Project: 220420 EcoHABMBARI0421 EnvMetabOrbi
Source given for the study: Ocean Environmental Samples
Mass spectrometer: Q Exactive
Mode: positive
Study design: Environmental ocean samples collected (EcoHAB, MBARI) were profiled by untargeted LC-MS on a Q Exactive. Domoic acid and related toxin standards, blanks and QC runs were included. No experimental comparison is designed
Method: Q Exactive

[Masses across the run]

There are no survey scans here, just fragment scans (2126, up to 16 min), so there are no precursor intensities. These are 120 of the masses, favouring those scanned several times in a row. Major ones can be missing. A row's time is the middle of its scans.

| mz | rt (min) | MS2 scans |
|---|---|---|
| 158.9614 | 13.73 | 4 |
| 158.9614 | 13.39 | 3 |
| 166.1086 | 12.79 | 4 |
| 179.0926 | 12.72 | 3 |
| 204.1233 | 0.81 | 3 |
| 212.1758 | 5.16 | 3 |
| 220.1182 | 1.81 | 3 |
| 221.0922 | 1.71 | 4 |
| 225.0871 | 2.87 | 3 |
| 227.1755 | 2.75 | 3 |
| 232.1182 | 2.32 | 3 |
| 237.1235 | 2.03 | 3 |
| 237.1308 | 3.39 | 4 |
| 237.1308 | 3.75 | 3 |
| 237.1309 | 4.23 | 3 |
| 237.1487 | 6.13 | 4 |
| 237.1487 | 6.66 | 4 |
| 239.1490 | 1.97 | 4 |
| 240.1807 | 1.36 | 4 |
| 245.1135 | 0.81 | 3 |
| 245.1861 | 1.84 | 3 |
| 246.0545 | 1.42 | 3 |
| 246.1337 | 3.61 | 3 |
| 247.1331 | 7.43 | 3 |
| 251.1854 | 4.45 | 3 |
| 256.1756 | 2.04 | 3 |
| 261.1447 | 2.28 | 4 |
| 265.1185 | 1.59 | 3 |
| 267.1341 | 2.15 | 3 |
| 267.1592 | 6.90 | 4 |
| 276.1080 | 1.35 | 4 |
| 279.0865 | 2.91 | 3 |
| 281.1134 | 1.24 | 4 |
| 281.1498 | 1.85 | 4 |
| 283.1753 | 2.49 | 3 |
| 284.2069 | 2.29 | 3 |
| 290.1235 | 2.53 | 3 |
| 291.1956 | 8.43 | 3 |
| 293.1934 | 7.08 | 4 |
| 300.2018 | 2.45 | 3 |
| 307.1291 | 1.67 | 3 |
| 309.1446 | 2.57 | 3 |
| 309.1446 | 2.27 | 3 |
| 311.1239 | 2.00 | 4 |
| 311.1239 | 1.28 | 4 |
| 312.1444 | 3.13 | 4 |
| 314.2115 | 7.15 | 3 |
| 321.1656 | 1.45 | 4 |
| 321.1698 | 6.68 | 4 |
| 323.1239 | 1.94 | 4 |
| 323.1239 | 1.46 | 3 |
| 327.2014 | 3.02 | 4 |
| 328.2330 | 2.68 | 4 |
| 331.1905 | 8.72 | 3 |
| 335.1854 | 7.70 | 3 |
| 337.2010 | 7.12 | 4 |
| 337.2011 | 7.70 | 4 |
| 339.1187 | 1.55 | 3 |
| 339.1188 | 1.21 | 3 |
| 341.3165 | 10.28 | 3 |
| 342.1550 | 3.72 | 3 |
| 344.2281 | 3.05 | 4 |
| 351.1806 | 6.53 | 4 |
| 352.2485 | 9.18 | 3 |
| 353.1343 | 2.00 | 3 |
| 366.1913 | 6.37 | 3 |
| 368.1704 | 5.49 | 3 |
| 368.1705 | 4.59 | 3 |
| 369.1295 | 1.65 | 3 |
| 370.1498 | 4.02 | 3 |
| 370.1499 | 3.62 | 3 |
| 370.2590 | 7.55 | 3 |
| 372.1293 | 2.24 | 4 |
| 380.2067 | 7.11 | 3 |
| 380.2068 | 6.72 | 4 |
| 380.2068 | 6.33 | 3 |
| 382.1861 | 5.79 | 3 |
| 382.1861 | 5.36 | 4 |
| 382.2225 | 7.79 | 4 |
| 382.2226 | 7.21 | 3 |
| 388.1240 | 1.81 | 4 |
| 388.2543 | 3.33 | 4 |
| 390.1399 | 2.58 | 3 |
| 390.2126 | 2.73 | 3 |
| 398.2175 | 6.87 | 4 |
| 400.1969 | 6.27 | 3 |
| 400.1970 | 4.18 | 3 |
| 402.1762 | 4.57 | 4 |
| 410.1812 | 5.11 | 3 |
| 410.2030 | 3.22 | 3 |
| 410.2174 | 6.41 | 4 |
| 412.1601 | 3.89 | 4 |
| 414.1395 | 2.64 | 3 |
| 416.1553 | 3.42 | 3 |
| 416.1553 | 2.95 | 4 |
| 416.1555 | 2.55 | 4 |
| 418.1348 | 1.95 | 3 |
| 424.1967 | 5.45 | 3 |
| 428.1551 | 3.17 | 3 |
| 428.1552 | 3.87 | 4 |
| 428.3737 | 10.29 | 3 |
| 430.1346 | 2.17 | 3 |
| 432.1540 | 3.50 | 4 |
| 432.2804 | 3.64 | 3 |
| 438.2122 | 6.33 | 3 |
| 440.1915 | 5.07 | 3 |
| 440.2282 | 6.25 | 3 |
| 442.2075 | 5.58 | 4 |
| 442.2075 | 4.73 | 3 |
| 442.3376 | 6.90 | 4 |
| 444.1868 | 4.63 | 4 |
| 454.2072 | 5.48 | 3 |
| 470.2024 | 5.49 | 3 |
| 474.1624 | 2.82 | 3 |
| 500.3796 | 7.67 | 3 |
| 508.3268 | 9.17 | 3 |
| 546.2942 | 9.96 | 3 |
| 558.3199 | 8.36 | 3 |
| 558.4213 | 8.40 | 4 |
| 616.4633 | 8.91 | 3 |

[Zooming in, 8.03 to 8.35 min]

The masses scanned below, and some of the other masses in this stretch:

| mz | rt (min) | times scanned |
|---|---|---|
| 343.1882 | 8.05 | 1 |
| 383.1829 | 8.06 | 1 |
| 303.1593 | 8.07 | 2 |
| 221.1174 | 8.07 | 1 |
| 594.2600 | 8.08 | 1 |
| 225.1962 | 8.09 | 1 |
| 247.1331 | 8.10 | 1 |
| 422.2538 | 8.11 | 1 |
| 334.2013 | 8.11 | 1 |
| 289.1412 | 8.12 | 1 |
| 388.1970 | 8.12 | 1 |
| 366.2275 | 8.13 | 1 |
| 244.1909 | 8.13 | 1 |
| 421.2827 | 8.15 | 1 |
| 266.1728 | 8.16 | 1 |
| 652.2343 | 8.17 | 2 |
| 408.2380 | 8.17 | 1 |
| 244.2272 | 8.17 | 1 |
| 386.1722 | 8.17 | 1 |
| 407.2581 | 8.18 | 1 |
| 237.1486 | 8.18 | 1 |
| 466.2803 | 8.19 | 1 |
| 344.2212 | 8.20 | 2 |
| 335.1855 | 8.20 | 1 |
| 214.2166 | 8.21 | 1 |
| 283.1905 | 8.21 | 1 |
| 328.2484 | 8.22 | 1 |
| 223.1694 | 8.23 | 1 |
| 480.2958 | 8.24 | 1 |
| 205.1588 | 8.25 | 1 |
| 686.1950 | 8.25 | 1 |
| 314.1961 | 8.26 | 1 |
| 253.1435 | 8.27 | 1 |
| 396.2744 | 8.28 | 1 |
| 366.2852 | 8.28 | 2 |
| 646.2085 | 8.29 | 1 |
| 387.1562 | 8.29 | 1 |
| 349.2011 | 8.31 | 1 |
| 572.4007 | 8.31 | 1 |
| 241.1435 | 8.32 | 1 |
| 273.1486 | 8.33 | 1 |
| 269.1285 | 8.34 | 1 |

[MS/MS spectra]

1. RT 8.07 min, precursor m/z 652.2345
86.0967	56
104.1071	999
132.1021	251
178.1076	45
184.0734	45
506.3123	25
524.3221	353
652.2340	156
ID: By mass alone: 132.1021 C6H14NO2+, 104.1071 C5H14NO+, 86.0967 C5H12N+.

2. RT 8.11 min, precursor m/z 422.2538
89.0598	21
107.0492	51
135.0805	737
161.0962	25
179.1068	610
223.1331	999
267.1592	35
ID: The ion is C23H36NO6+.
Fragment ions:
107.0492 C7H7O+
135.0805 C9H11O+
179.1068 C11H15O2+
223.1331 C13H19O3+

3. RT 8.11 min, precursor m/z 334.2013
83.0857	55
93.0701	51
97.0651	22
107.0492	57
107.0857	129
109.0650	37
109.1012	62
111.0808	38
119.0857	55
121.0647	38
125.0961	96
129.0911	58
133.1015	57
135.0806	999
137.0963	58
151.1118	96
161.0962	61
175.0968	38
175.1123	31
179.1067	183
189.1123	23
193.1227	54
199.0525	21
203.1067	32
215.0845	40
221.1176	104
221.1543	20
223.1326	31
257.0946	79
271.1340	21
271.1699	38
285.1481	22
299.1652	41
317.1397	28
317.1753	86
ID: The ion is C19H28NO4+.
Fragment ions:
83.0857 C6H11+
93.0701 C7H9+
107.0492 C7H7O+
107.0857 C8H11+
109.1012 C8H13+
119.0857 C9H11+
125.0961 C8H13O+
129.0911 C7H13O2+
133.1015 C10H13+
135.0806 C9H11O+
137.0963 C9H13O+
151.1118 C10H15O+
161.0962 C11H13O+
179.1067 C11H15O2+
193.1227 C12H17O2+
221.1176 C13H17O3+
299.1652 C19H23O3+
317.1753 C19H25O4+

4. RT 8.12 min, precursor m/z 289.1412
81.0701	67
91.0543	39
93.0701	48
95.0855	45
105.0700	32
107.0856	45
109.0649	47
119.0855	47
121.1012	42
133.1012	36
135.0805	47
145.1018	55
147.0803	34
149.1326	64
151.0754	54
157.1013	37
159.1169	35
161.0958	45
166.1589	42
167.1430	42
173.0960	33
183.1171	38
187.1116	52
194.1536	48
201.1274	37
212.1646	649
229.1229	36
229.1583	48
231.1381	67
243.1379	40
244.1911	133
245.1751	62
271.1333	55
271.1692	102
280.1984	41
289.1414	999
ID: C15H22NaO4+; most likely C15H22O4 as [M+Na]+. No structure assigned.

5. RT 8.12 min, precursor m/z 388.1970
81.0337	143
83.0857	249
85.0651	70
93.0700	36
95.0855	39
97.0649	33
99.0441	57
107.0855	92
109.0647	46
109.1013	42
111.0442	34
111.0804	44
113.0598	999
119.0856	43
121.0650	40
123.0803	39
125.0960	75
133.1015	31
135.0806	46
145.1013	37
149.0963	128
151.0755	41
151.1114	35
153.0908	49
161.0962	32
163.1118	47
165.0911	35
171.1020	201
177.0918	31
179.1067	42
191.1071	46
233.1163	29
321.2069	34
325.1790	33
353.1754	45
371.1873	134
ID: Tentative composition C18H30NO8+.
Fragment ions:
81.0337 C5H5O+
83.0857 C6H11+
85.0651 C5H9O+
99.0441 C5H7O2+
107.0855 C8H11+
109.0647 C7H9O+
109.1013 C8H13+
111.0804 C7H11O+
113.0598 C6H9O2+
119.0856 C9H11+
125.0960 C8H13O+
135.0806 C9H11O+
149.0963 C10H13O+
151.0755 C9H11O2+
153.0908 C9H13O2+
163.1118 C11H15O+
171.1020 C9H15O3+
179.1067 C11H15O2+
191.1071 C12H15O2+

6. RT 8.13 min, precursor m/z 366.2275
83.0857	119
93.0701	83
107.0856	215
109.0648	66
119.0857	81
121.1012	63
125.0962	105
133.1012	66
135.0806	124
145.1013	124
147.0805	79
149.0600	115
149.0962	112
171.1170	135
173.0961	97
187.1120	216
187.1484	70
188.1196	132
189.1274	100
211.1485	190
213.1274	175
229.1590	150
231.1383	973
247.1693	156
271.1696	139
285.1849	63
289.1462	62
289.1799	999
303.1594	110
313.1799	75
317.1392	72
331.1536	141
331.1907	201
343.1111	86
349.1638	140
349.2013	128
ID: C20H32NO5+; most likely C20H28O5 as [M+NH4]+. No structure assigned.
Fragment ions:
83.0857 C6H11+
93.0701 C7H9+
107.0856 C8H11+
109.0648 C7H9O+
119.0857 C9H11+
121.1012 C9H13+
125.0962 C8H13O+
133.1012 C10H13+
135.0806 C9H11O+
145.1013 C11H13+
147.0805 C10H11O+
149.0600 C9H9O2+
149.0962 C10H13O+
171.1170 C13H15+
173.0961 C12H13O+
187.1120 C13H15O+
187.1484 C14H19+
188.1196 C13H16O+•
189.1274 C13H17O+
229.1590 C16H21O+
231.1383 C15H19O2+
247.1693 C16H23O2+
271.1696 C18H23O2+
285.1849 C19H25O2+
289.1799 C18H25O3+
303.1594 C18H23O4+
313.1799 C20H25O3+
331.1907 C20H27O4+
349.2013 C20H29O5+

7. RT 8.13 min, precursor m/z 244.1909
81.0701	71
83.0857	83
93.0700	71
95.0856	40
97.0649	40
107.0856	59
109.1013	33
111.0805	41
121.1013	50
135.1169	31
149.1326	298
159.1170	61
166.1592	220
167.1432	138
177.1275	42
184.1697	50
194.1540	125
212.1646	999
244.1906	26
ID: The ion is C13H26NO3+.
Fragment ions:
81.0701 C6H9+
83.0857 C6H11+
93.0700 C7H9+
95.0856 C7H11+
107.0856 C8H11+
111.0805 C7H11O+
121.1013 C9H13+
149.1326 C11H17+
159.1170 C12H15+
166.1592 C11H20N+
167.1432 C11H19O+
177.1275 C12H17O+
184.1697 C11H22NO+
194.1540 C12H20NO+
212.1646 C12H22NO2+
244.1906 C13H26NO3+ precursor

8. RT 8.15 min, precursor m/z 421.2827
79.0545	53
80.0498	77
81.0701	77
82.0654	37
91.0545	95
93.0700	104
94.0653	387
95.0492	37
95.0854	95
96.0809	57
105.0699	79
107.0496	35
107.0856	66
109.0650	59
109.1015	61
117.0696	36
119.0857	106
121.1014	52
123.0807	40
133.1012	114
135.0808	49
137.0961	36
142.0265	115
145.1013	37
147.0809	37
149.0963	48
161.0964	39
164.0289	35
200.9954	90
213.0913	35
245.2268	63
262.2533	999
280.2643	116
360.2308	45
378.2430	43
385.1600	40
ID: C20H42N2O5P+; most likely C20H41N2O5P as [M+H]+. No structure assigned. Class: Organic phosphoric acids and derivatives.
Fragment ions:
79.0545 C6H7+
80.0498 C5H6N+
81.0701 C6H9+
91.0545 C7H7+
93.0700 C7H9+
94.0653 C6H8N+
95.0854 C7H11+
96.0809 C6H10N+
105.0699 C8H9+
107.0856 C8H11+
109.0650 C7H9O+
109.1015 C8H13+
119.0857 C9H11+
121.1014 C9H13+
133.1012 C10H13+
135.0808 C9H11O+
142.0265 C2H9NO4P+
149.0963 C10H13O+
245.2268 C18H29+
262.2533 C18H32N+
280.2643 C18H34NO+
360.2308 C18H35NO4P+
Candidates for C20H41N2O5P [M+H]+, with the chance of each:
CCCCCCCCCC=CCCC=CC(O)C(N)COP(=O)(O)OCCN (in silico) 0.16
other 0.84

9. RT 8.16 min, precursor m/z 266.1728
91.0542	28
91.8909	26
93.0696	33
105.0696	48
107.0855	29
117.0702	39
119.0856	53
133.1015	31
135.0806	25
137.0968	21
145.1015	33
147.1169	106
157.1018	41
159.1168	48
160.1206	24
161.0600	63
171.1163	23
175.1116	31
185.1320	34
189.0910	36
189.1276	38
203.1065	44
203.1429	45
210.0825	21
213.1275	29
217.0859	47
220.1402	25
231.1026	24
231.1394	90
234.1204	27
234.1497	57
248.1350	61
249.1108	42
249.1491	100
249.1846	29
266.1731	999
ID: The ion is C13H25NNaO3+. Another ion of the same compound would help confirm this.

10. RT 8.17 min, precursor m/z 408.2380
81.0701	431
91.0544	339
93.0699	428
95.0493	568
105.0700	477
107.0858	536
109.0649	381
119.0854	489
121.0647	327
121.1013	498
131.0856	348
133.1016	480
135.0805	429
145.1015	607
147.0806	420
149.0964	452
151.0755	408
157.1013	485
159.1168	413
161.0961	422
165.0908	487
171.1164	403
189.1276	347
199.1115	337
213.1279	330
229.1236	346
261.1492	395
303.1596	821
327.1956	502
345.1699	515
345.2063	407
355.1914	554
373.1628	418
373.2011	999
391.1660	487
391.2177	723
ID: C22H34NO6+; most likely C22H30O6 as [M+NH4]+. No structure assigned.
Fragment ions:
81.0701 C6H9+
91.0544 C7H7+
93.0699 C7H9+
95.0493 C6H7O+
105.0700 C8H9+
107.0858 C8H11+
109.0649 C7H9O+
119.0854 C9H11+
121.0647 C8H9O+
121.1013 C9H13+
131.0856 C10H11+
133.1016 C10H13+
135.0805 C9H11O+
145.1015 C11H13+
147.0806 C10H11O+
149.0964 C10H13O+
151.0755 C9H11O2+
157.1013 C12H13+
159.1168 C12H15+
161.0961 C11H13O+
165.0908 C10H13O2+
171.1164 C13H15+
189.1276 C13H17O+
199.1115 C14H15O+
213.1279 C15H17O+
261.1492 C16H21O3+
303.1596 C18H23O4+
327.1956 C21H27O3+
345.1699 C20H25O5+
345.2063 C21H29O4+
355.1914 C22H27O4+
373.2011 C22H29O5+

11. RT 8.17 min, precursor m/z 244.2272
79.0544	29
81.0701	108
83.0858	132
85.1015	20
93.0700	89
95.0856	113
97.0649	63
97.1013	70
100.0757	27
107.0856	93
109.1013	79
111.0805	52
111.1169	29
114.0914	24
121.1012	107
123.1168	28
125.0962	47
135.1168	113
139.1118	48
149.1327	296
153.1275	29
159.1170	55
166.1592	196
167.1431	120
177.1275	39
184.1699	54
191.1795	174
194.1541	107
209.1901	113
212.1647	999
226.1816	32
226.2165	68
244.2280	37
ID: The ion is C14H30NO2+.
Fragment ions:
81.0701 C6H9+
83.0858 C6H11+
93.0700 C7H9+
95.0856 C7H11+
97.0649 C6H9O+
97.1013 C7H13+
107.0856 C8H11+
109.1013 C8H13+
111.0805 C7H11O+
121.1012 C9H13+
125.0962 C8H13O+
149.1327 C11H17+
166.1592 C11H20N+
167.1431 C11H19O+
184.1699 C11H22NO+
191.1795 C14H23+
209.1901 C14H25O+
226.2165 C14H28NO+
244.2280 C14H30NO2+ precursor

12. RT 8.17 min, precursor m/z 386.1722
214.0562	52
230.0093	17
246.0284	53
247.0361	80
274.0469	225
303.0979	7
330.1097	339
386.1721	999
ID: Tentative composition C21H28N3S2+.
Fragment ions:
214.0562 C12H10N2S+•
230.0093 C12H8NS2+
246.0284 C12H10N2S2+•
247.0361 C12H11N2S2+
274.0469 C13H12N3S2+
330.1097 C17H20N3S2+
386.1721 C21H28N3S2+ precursor

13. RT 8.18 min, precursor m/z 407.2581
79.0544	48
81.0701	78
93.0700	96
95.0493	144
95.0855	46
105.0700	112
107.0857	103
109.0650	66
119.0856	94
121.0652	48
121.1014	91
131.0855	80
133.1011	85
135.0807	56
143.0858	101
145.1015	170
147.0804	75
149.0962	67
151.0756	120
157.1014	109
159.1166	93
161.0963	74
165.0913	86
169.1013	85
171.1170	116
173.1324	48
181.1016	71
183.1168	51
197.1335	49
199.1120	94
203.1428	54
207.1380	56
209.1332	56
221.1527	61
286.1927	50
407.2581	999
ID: Tentative composition C27H35O3+.
Fragment ions:
79.0544 C6H7+
81.0701 C6H9+
93.0700 C7H9+
95.0493 C6H7O+
95.0855 C7H11+
105.0700 C8H9+
107.0857 C8H11+
109.0650 C7H9O+
119.0856 C9H11+
121.0652 C8H9O+
121.1014 C9H13+
131.0855 C10H11+
133.1011 C10H13+
135.0807 C9H11O+
143.0858 C11H11+
145.1015 C11H13+
147.0804 C10H11O+
149.0962 C10H13O+
151.0756 C9H11O2+
157.1014 C12H13+
159.1166 C12H15+
161.0963 C11H13O+
165.0913 C10H13O2+
169.1013 C13H13+
171.1170 C13H15+
173.1324 C13H17+
181.1016 C14H13+
183.1168 C14H15+
197.1335 C15H17+
199.1120 C14H15O+
203.1428 C14H19O+
207.1380 C13H19O2+
209.1332 C16H17+
286.1927 C19H26O2+•
407.2581 C27H35O3+ precursor

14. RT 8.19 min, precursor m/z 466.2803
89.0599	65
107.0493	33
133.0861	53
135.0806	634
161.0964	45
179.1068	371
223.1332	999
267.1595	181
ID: The ion is C25H40NO7+.
Fragment ions:
135.0806 C9H11O+
161.0964 C11H13O+
179.1068 C11H15O2+
223.1332 C13H19O3+
267.1595 C15H23O4+

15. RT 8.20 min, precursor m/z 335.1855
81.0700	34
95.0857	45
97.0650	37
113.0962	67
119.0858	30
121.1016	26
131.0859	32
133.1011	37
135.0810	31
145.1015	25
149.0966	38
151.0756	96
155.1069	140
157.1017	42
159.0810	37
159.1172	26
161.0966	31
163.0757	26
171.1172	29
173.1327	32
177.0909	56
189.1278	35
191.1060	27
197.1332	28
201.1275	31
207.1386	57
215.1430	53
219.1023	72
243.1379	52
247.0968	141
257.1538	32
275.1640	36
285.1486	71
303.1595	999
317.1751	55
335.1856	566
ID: The ion is C19H27O5+.
Fragment ions:
95.0857 C7H11+
113.0962 C7H13O+
151.0756 C9H11O2+
155.1069 C9H15O2+
157.1017 C12H13+
177.0909 C11H13O2+
207.1386 C13H19O2+
215.1430 C15H19O+
219.1023 C13H15O3+
243.1379 C16H19O2+
247.0968 C14H15O4+
285.1486 C18H21O3+
303.1595 C18H23O4+
317.1751 C19H25O4+
335.1856 C19H27O5+ precursor

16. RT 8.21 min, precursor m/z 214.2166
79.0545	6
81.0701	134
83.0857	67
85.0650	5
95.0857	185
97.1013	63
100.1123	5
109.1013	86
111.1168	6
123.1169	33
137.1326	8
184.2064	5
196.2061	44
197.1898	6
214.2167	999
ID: C13H28NO+; most likely C13H27NO as [M+H]+. No structure assigned.
Fragment ions:
81.0701 C6H9+
83.0857 C6H11+
95.0857 C7H11+
97.1013 C7H13+
109.1013 C8H13+
137.1326 C10H17+
196.2061 C13H26N+
214.2167 C13H28NO+ precursor
Candidates for C13H27NO [M+H]+, with the chance of each:
2-aminotridec-4-en-1-ol, CCCCCCCCC=CCC(N)CO 0.23
13-aminotridecan-2-one, CC(=O)CCCCCCCCCCCN 0.13
11-(oxiran-2-yl)undecan-1-amine, NCCCCCCCCCCCC1CO1 0.08
other 0.56

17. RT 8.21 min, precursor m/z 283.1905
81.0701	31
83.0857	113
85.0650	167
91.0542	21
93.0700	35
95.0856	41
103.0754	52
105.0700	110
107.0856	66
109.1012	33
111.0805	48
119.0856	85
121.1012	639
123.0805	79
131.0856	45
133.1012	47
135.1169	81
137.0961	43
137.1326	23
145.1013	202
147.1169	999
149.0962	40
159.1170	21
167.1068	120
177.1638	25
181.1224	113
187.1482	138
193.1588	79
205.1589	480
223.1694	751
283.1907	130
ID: The ion is C16H27O4+.
Fragment ions:
83.0857 C6H11+
85.0650 C5H9O+
95.0856 C7H11+
103.0754 C5H11O2+
105.0700 C8H9+
107.0856 C8H11+
111.0805 C7H11O+
119.0856 C9H11+
121.1012 C9H13+
123.0805 C8H11O+
131.0856 C10H11+
133.1012 C10H13+
135.1169 C10H15+
137.0961 C9H13O+
145.1013 C11H13+
147.1169 C11H15+
149.0962 C10H13O+
167.1068 C10H15O2+
181.1224 C11H17O2+
187.1482 C14H19+
193.1588 C13H21O+
205.1589 C14H21O+
223.1694 C14H23O2+
283.1907 C16H27O4+ precursor

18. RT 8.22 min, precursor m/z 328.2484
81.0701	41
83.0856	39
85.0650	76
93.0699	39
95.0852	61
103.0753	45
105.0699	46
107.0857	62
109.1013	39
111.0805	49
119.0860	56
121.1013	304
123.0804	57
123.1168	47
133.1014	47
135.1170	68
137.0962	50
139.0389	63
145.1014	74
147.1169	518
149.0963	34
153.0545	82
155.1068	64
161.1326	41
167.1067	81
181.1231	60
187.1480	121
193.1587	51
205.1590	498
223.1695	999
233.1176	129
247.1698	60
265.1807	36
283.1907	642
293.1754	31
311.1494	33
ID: C18H34NO4+; most likely C18H30O4 as [M+NH4]+. No structure assigned.
Fragment ions:
81.0701 C6H9+
85.0650 C5H9O+
95.0852 C7H11+
103.0753 C5H11O2+
105.0699 C8H9+
107.0857 C8H11+
111.0805 C7H11O+
119.0860 C9H11+
121.1013 C9H13+
123.0804 C8H11O+
123.1168 C9H15+
133.1014 C10H13+
135.1170 C10H15+
137.0962 C9H13O+
139.0389 C7H7O3+
145.1014 C11H13+
147.1169 C11H15+
153.0545 C8H9O3+
155.1068 C9H15O2+
161.1326 C12H17+
167.1067 C10H15O2+
181.1231 C11H17O2+
193.1587 C13H21O+
223.1695 C14H23O2+
247.1698 C16H23O2+
283.1907 C16H27O4+

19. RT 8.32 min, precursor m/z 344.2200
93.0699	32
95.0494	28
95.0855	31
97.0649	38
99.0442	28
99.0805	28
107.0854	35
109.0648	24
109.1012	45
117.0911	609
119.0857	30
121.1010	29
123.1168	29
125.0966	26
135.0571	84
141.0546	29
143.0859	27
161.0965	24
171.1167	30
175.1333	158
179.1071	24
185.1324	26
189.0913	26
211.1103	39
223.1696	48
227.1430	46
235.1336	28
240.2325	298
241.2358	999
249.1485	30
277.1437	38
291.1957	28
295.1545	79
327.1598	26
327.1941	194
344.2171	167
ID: Losses from the precursor: NH3 to 327.1941. By mass alone: 117.0911 C6H13O2+.

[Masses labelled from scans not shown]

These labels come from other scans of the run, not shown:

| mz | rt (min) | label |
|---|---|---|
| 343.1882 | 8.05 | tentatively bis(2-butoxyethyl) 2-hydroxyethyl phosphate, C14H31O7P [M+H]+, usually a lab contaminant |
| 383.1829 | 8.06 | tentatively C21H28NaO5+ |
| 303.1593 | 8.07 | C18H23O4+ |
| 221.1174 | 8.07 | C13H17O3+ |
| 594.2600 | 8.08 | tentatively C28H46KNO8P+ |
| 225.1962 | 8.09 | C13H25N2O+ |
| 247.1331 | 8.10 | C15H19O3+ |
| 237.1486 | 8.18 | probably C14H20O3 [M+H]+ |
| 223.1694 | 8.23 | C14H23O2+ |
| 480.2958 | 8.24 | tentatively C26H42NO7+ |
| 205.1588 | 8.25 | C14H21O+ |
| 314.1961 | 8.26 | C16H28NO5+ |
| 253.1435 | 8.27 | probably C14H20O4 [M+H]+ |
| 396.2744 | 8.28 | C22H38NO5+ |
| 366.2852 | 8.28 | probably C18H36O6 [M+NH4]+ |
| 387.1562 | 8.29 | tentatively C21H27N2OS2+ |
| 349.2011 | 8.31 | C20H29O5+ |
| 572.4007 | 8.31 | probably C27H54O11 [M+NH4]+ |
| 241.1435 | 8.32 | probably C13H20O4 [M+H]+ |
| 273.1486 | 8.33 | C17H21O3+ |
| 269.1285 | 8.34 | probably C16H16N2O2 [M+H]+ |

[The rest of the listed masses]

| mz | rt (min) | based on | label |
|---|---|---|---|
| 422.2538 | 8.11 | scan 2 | C23H36NO6+, in a PEG-type series, so probably a contaminant |
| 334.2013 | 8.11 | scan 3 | C19H28NO4+, in a PEG-type series, so probably a contaminant |
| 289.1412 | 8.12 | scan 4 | probably C15H22O4 [M+Na]+ |
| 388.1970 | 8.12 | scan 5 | tentatively C18H30NO8+ |
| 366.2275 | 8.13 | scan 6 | probably C20H28O5 [M+NH4]+ |
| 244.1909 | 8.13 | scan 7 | C13H26NO3+ |
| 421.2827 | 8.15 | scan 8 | probably C20H41N2O5P [M+H]+ |
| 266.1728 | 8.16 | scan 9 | probably C13H25NNaO3+ |
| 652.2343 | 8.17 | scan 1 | unknown |
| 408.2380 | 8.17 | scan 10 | probably C22H30O6 [M+NH4]+ |
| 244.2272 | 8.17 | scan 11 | C14H30NO2+ |
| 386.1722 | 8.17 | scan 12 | tentatively C21H28N3S2+ |
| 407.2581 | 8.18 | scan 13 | tentatively C27H35O3+ |
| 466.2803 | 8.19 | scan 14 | C25H40NO7+, in a PEG-type series, so probably a contaminant |
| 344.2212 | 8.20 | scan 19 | unknown |
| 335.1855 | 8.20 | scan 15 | C19H27O5+ |
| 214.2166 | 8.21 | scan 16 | probably C13H27NO [M+H]+ |
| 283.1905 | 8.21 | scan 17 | C16H27O4+ |
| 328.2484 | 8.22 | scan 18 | probably C18H30O4 [M+NH4]+ |
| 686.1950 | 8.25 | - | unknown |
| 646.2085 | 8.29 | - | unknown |